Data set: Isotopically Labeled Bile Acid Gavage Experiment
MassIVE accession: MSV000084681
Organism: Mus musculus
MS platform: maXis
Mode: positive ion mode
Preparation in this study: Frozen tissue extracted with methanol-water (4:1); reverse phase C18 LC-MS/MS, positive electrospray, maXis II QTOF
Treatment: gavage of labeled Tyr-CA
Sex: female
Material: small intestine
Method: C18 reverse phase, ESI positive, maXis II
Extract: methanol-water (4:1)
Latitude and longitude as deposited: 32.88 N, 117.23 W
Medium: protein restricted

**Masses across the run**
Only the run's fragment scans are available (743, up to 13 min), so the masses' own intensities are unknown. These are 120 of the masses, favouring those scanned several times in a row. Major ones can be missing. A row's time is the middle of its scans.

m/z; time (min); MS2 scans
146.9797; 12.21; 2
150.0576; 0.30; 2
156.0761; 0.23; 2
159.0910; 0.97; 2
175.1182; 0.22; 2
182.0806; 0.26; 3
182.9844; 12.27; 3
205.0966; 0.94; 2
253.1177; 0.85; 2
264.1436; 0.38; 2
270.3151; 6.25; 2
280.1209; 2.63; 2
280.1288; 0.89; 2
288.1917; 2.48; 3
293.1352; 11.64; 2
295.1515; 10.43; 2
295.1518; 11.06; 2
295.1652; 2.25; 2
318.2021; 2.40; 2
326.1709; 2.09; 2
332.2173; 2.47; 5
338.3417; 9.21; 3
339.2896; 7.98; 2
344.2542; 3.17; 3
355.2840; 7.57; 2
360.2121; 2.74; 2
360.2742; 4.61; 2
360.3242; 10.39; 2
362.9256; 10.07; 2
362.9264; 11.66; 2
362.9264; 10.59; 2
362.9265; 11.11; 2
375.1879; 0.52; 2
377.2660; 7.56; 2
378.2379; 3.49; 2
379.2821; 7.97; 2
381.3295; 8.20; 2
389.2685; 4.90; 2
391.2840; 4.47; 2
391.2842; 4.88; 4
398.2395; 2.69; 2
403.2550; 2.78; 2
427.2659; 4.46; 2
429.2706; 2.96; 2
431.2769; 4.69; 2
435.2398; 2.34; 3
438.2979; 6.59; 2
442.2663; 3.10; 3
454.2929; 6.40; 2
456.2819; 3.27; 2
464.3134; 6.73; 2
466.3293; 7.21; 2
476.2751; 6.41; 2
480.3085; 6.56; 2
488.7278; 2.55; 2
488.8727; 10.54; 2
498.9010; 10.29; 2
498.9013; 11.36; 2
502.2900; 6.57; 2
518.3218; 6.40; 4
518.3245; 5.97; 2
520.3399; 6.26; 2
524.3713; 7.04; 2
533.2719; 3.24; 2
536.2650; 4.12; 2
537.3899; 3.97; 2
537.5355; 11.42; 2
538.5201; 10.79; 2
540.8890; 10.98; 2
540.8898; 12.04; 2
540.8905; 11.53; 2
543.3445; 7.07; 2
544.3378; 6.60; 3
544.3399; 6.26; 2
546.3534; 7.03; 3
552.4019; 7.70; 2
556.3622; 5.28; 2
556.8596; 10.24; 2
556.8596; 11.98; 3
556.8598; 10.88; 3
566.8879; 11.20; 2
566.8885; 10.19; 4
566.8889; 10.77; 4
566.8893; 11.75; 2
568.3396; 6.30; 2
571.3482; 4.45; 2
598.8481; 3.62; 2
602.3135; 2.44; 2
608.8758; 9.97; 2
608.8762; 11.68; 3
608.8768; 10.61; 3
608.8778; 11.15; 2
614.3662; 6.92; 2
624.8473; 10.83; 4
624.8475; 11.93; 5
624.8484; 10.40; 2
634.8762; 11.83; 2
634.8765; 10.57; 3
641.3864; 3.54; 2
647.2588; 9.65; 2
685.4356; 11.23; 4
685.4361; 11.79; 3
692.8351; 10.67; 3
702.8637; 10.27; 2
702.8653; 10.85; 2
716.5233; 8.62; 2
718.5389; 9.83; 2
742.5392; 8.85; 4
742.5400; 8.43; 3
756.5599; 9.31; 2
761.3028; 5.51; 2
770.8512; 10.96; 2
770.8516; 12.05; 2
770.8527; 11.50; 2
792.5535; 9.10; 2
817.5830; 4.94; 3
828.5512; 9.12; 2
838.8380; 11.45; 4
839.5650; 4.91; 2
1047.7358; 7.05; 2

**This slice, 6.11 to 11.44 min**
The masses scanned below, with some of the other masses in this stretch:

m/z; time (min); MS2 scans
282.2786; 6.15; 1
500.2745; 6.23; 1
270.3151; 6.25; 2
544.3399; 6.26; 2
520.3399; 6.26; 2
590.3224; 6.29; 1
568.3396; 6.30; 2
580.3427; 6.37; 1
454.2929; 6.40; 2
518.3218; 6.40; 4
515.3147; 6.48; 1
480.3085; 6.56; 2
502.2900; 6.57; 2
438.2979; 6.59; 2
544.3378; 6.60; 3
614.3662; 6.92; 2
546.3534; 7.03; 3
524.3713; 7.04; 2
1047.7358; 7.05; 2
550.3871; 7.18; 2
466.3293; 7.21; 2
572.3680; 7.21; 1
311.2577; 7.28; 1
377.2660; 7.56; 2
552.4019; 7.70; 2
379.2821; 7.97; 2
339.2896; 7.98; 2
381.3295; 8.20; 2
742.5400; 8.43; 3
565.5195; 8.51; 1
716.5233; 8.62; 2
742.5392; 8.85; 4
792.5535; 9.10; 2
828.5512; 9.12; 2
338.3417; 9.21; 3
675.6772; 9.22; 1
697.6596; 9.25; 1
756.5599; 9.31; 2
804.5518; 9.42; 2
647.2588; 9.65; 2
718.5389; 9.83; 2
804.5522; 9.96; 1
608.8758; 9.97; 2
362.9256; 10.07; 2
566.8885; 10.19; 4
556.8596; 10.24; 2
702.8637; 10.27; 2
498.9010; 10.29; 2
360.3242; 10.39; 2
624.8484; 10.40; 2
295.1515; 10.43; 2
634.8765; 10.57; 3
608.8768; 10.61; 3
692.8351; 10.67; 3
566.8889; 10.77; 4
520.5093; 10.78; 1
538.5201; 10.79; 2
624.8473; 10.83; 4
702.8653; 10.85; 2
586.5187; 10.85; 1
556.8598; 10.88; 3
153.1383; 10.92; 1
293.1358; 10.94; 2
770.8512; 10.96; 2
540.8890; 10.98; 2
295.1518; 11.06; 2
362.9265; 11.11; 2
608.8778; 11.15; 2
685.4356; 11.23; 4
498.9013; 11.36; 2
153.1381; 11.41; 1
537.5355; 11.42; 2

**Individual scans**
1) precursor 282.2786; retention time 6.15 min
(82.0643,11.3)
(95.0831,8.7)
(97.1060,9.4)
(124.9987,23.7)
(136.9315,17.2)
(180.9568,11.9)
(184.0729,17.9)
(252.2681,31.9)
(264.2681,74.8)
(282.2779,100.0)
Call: Ion C18H36NO+, likely [M+H]+ of C18H35NO; structure open. Estimated probability 0.86.
Peak assignments:
  282.2779 = C18H36NO+ (precursor)
  264.2681 = C18H34N+
  252.2681 = C17H34N+
  82.0643 = C5H8N+

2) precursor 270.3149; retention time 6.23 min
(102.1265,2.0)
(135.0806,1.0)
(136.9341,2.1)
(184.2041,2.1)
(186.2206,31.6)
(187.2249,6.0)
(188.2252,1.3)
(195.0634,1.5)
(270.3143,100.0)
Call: Composition C18H40N+; not identified further. Estimated probability 0.98. Likely class: Organonitrogen compounds. This scan alone may not settle the call.
Peak assignments:
  270.3143 = C18H40N+ (precursor)
  186.2206 = C12H28N+
  102.1265 = C6H16N+

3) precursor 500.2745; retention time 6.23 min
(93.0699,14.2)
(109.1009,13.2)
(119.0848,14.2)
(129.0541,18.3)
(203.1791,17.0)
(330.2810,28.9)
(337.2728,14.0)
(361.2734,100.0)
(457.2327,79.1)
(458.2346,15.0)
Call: Tentative composition C27H38N3O6+. This scan alone may not settle the call. Estimated probability 0.71.
Peak assignments:
  457.2327 = C25H33N2O6+
  203.1791 = C15H23+
  129.0541 = C6H9O3+
  119.0848 = C9H11+
  109.1009 = C8H13+
  93.0699 = C7H9+

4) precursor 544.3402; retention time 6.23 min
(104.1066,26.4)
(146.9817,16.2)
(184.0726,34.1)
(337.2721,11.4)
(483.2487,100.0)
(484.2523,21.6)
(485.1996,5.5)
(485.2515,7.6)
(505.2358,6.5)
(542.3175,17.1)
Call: Composition C28H51NO7P+; not identified further. This scan alone may not settle the call. Much of the strong signal is not assigned to this ion.

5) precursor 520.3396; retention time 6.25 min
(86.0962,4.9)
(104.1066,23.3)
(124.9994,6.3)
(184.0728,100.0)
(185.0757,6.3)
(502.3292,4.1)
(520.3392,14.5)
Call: LPC 18:2, C26H50NO7P, [M+H]+; lysophosphatidylcholine by its class-specific fragments.
Peak assignments:
  520.3392 = C26H51NO7P+ (precursor)
  502.3292 = C26H49NO6P+
  184.0728 = C5H15NO4P+
  124.9994 = C2H6O4P+
  104.1066 = C5H14NO+
  86.0962 = C5H12N+

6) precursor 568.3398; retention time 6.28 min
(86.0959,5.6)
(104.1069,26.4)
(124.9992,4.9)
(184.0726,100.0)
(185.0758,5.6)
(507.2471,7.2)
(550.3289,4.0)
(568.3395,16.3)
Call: Level 3: LPC 22:6 | C30H50NO7P | [M+H]+.
Peak assignments:
  568.3395 = C30H51NO7P+ (precursor)
  550.3289 = C30H49NO6P+
  184.0726 = C5H15NO4P+
  124.9992 = C2H6O4P+
  104.1069 = C5H14NO+
  86.0959 = C5H12N+

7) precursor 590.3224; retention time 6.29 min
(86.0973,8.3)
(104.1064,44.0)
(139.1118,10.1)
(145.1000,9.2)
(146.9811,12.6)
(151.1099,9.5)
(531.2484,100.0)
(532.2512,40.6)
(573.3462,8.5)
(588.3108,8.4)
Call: Elutes with scan 6, and the two masses fit one molecule, C30H50NO7P, as [M+H]+ there and [M+Na]+ here. Likely the lipid LPC 22:6 (C30H50NO7P, [M+Na]+). Estimated probability 0.76.
Peak assignments:
  531.2484 = C27H41NaO7P+
  146.9811 = C2H5NaO4P+
  145.1000 = C11H13+
  139.1118 = C9H15O+
  104.1064 = C5H14NO+

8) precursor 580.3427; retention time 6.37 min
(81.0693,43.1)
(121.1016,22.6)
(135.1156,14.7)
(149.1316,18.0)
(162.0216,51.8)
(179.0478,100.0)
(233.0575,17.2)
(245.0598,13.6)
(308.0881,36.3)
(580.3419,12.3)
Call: [M+H]+ of C30H49N3O6S; a weak lead is CC(C)=CCCC(C)=CCCC(C)=CCCC(C)=CCSCC(NC(=O)CCC(N)C(=O)O)C(=O)NCC(=O)O or something close to it. Estimated probability 0.62. Likely class: Carboxylic acids and derivatives.
Peak assignments:
  580.3419 = C30H50N3O6S+ (precursor)
  245.0598 = C17H9O2+
  162.0216 = C5H8NO3S+
  149.1316 = C11H17+
  135.1156 = C10H15+
  121.1016 = C9H13+
  81.0693 = C6H9+

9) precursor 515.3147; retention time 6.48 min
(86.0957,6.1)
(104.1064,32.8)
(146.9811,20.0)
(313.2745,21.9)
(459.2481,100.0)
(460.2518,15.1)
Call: By mass alone: 104.1064 C5H14NO+, 86.0957 C5H12N+. Often a marker: 104.1064 (choline); isomers are possible.

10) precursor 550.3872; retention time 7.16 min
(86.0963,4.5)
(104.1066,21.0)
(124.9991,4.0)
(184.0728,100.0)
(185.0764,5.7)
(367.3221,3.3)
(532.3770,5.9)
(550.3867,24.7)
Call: LPC 20:1, C28H56NO7P, [M+H]+; lysophosphatidylcholine by its class-specific fragments.
Peak assignments:
  550.3867 = C28H57NO7P+ (precursor)
  184.0728 = C5H15NO4P+
  124.9991 = C2H6O4P+
  104.1066 = C5H14NO+
  86.0963 = C5H12N+

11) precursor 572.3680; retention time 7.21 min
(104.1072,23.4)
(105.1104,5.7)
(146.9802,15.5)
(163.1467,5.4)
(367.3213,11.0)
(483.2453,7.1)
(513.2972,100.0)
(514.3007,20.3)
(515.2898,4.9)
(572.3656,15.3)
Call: Comes out with scan 10, and together they fit one molecule, C28H56NO7P, as [M+H]+ there and [M+Na]+ here. That would make the ion C28H56NNaO7P+.

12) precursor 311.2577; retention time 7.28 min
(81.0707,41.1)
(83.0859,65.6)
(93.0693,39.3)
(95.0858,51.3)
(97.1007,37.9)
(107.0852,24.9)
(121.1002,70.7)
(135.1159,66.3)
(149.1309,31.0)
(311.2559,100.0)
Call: Tentatively the lipid MG 16:1 (C19H36O4, [M+H-H2O]+). Estimated probability 0.76.
Peak assignments:
  311.2559 = C19H35O3+ (precursor)
  135.1159 = C10H15+
  121.1002 = C9H13+
  107.0852 = C8H11+
  97.1007 = C7H13+
  95.0858 = C7H11+
  93.0693 = C7H9+
  83.0859 = C6H11+

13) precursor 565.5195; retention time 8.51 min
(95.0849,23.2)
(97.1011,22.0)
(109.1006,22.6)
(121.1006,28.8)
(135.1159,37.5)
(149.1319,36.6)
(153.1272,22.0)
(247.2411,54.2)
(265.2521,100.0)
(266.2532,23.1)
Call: Composition C36H69O4+; not identified further. Estimated probability 1.00. Likely class: Fatty Acyls.
Peak assignments:
  265.2521 = C18H33O+
  247.2411 = C18H31+
  153.1272 = C10H17O+
  149.1319 = C11H17+
  135.1159 = C10H15+
  121.1006 = C9H13+
  109.1006 = C8H13+
  97.1011 = C7H13+
  95.0849 = C7H11+

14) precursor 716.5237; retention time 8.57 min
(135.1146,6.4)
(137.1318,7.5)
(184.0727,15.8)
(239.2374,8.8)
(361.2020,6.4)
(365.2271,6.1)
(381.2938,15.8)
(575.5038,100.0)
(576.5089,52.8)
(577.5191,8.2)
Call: Composition C39H75NO8P+; not identified further. Estimated probability 1.00. Likely class: Glycerophospholipids.
Peak assignments:
  577.5191 = C37H69O4+
  576.5089 = C33H71NO4P+
  184.0727 = C5H15NO4P+
  137.1318 = C10H17+

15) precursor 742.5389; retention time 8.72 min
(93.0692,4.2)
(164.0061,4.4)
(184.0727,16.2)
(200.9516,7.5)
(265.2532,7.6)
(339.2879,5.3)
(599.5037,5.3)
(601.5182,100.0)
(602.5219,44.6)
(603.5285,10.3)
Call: Composition C41H77NO8P+; not identified further. Estimated probability 0.99. Likely class: Glycerophospholipids.
Peak assignments:
  601.5182 = C39H69O4+
  339.2879 = C21H39O3+
  184.0727 = C5H15NO4P+
  93.0692 = C7H9+

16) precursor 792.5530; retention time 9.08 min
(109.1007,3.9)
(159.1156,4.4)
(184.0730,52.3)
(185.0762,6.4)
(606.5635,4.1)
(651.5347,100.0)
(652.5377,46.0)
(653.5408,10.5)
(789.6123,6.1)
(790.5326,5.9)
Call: Composition C45H79NO8P+; not identified further. Estimated probability 0.97. Likely class: Glycerophospholipids.
Peak assignments:
  651.5347 = C43H71O4+
  184.0730 = C5H15NO4P+
  159.1156 = C12H15+

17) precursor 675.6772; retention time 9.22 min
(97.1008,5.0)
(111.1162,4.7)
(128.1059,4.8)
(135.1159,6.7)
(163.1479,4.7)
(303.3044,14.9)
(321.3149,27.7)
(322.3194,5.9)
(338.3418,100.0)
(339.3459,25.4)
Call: Composition C44H87N2O2+; not identified further. Estimated probability 0.99. Likely class: Fatty Acyls.
Peak assignments:
  338.3418 = C22H44NO+
  321.3149 = C22H41O+
  303.3044 = C22H39+
  163.1479 = C12H19+
  135.1159 = C10H15+
  128.1059 = C7H14NO+
  111.1162 = C8H15+
  97.1008 = C7H13+

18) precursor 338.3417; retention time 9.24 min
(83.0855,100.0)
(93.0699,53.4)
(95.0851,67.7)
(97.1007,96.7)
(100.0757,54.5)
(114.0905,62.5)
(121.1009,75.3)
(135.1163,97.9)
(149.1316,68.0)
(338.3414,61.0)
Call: Composition C22H44NO+; not identified further. Estimated probability 1.00. Likely class: Fatty Acyls.
Peak assignments:
  338.3414 = C22H44NO+ (precursor)
  149.1316 = C11H17+
  135.1163 = C10H15+
  121.1009 = C9H13+
  114.0905 = C6H12NO+
  100.0757 = C5H10NO+
  97.1007 = C7H13+
  95.0851 = C7H11+
  93.0699 = C7H9+
  83.0855 = C6H11+

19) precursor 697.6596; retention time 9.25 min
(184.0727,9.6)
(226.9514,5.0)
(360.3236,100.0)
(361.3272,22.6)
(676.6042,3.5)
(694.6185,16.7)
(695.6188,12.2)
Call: Composition C44H86N2NaO2+; not identified further. Estimated probability 0.99.

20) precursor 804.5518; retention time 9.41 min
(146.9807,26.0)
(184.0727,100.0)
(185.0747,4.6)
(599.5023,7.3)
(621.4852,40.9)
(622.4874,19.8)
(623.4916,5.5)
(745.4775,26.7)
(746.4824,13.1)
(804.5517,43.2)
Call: Composition C44H80NNaO8P+; not identified further. Estimated probability 0.98. Likely class: Glycerophospholipids.
Peak assignments:
  745.4775 = C41H71NaO8P+
  599.5023 = C39H67O4+
  146.9807 = C2H5NaO4P+

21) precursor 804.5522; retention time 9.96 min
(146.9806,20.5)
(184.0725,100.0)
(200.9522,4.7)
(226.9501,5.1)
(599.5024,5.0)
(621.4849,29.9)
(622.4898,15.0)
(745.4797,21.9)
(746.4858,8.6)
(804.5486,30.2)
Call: [M+H]+ of PC 38:7, C46H78NO8P. Estimated probability 0.93.
Peak assignments:
  804.5486 = C46H79NO8P+ (precursor)
  745.4797 = C43H70O8P+
  599.5024 = C39H67O4+
  184.0725 = C5H15NO4P+

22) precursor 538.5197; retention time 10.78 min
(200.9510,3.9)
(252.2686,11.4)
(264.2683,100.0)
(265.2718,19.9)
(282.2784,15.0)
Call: ceramide; Cer 18:1;O2/16:0; C34H67NO3; [M+H]+. Double-bond positions are not determined.
Peak assignments:
  282.2784 = C18H36NO+
  264.2683 = C18H34N+
  252.2686 = C17H34N+

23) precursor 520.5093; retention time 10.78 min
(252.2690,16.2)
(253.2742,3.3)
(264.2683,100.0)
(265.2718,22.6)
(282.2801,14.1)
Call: Elutes with scan 22, and together they fit one molecule, C34H67NO3, as [M+H]+ there and [M+H-H2O]+ here. Lipid: Cer 18:1;O2/16:0 (C34H67NO3, [M+H-H2O]+). Double-bond positions are not determined.
Peak assignments:
  264.2683 = C18H34N+

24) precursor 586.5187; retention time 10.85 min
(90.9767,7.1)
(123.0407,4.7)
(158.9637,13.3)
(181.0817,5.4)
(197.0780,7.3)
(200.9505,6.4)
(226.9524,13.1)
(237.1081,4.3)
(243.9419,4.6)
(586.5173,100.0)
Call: Tentative composition C36H69NNaO3+. This ion alone may not settle the call.

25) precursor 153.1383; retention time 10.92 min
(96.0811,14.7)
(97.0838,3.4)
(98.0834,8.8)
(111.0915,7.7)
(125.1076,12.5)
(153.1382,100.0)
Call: Composition C9H17N2+; not identified further. Estimated probability 1.00. Likely class: Azepanes.
Peak assignments:
  153.1382 = C9H17N2+ (precursor)
  125.1076 = C7H13N2+
  111.0915 = C6H11N2+
  96.0811 = C6H10N+

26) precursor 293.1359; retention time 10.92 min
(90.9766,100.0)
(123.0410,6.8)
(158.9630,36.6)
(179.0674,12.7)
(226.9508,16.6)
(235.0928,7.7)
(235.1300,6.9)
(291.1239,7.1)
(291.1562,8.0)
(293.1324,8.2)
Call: Tentative composition C14H22NaO5+. This spectrum alone may not be enough to confirm it. Much of the strong signal is not assigned to this ion.

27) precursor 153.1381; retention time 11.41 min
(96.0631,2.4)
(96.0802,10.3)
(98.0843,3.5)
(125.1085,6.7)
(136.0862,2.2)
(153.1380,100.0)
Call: Composition C9H17N2+; not identified further. Estimated probability 1.00. Likely class: Azepanes.
Peak assignments:
  153.1380 = C9H17N2+ (precursor)
  96.0802 = C6H10N+

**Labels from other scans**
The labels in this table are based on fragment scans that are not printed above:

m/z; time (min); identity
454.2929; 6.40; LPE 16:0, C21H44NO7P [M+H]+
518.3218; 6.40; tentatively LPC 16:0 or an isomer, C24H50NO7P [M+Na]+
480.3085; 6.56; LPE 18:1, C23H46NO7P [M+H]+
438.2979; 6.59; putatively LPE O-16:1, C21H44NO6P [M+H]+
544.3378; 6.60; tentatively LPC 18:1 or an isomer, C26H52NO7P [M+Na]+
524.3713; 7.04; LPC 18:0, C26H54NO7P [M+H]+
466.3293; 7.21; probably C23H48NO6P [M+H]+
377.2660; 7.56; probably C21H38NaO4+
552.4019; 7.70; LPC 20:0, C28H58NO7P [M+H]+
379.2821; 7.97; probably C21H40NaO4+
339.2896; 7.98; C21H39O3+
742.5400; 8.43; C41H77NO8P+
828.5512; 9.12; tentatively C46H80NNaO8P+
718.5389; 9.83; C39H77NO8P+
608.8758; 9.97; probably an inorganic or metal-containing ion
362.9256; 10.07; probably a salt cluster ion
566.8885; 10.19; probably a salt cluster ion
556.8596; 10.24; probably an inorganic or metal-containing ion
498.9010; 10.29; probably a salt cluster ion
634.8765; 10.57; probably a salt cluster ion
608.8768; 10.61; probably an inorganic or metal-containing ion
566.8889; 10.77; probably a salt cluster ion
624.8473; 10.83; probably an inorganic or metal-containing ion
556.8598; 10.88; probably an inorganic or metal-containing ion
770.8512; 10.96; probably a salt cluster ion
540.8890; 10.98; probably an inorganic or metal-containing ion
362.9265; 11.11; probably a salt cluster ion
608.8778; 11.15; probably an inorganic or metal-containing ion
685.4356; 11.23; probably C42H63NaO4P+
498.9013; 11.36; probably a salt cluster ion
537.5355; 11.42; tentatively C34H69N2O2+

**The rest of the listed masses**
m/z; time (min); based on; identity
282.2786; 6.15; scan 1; probably C18H35NO [M+H]+
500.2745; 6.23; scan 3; tentatively C27H38N3O6+
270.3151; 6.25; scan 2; probably C18H40N+
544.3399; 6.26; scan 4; probably C28H51NO7P+ (the spectrum may be mixed)
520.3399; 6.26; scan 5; LPC 18:2, C26H50NO7P [M+H]+
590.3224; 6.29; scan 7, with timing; probably [M+Na]+ of the molecule that gives 568.3396 (LPC 22:6)
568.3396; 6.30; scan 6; LPC 22:6, C30H50NO7P [M+H]+
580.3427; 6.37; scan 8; tentatively CC(C)=CCCC(C)=CCCC(C)=CCCC(C)=CCSCC(NC(=O)CCC(N)C(=O)O)C(=O)NCC(=O)O or an isomer, C30H49N3O6S [M+H]+
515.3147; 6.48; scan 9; not assigned
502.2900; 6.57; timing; probably [M+Na]+ of the molecule that gives 480.3085 (LPE 18:1)
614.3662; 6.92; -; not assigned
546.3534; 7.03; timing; probably [M+Na]+ of the molecule that gives 524.3713 (LPC 18:0)
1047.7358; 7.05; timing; probably [2M+H]+ of the molecule that gives 524.3713 (LPC 18:0)
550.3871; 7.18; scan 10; LPC 20:1, C28H56NO7P [M+H]+
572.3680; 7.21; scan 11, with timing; probably [M+Na]+ of the molecule that gives 550.3871 (LPC 20:1)
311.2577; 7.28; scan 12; tentatively MG 16:1, C19H36O4 [M+H-H2O]+
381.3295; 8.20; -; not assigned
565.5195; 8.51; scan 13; C36H69O4+
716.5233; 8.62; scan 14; C39H75NO8P+
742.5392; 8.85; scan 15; C41H77NO8P+
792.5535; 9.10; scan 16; C45H79NO8P+
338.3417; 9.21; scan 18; C22H44NO+
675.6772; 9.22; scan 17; C44H87N2O2+
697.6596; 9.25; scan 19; C44H86N2NaO2+
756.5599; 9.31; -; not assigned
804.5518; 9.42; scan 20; C44H80NNaO8P+
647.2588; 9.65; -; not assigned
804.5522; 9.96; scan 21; PC 38:7, C46H78NO8P [M+H]+
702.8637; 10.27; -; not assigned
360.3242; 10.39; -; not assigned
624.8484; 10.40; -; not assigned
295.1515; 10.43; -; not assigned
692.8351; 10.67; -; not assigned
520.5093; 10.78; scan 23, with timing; probably [M+H-H2O]+ of the molecule that gives 538.5201 (Cer 18:1;O2/16:0)
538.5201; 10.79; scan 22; Cer 18:1;O2/16:0, C34H67NO3 [M+H]+
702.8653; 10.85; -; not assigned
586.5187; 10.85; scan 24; tentatively C36H69NNaO3+
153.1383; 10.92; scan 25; C9H17N2+
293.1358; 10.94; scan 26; tentatively C14H22NaO5+ (the spectrum may be mixed)
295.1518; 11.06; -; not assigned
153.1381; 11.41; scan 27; C9H17N2+

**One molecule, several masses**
- At 6.30 min, 2 masses probably come from one molecule, LPC 22:6 (C30H50NO7P): 568.3396 [M+H]+ and 590.3224 [M+Na]+.
- At 6.56 min, 2 masses probably come from one molecule, LPE 18:1 (C23H46NO7P): 480.3085 [M+H]+ and 502.2900 [M+Na]+.
- At 7.04 min, 3 masses probably come from one molecule, LPC 18:0 (C26H54NO7P): 524.3713 [M+H]+, 546.3534 [M+Na]+ and 1047.7358 [2M+H]+.
- At 7.18 min, 2 masses probably come from one molecule, LPC 20:1 (C28H56NO7P): 550.3871 [M+H]+ and 572.3680 [M+Na]+.
- At 10.79 min, 2 masses probably come from one molecule, Cer 18:1;O2/16:0 (C34H67NO3): 538.5201 [M+H]+ and 520.5093 [M+H-H2O]+.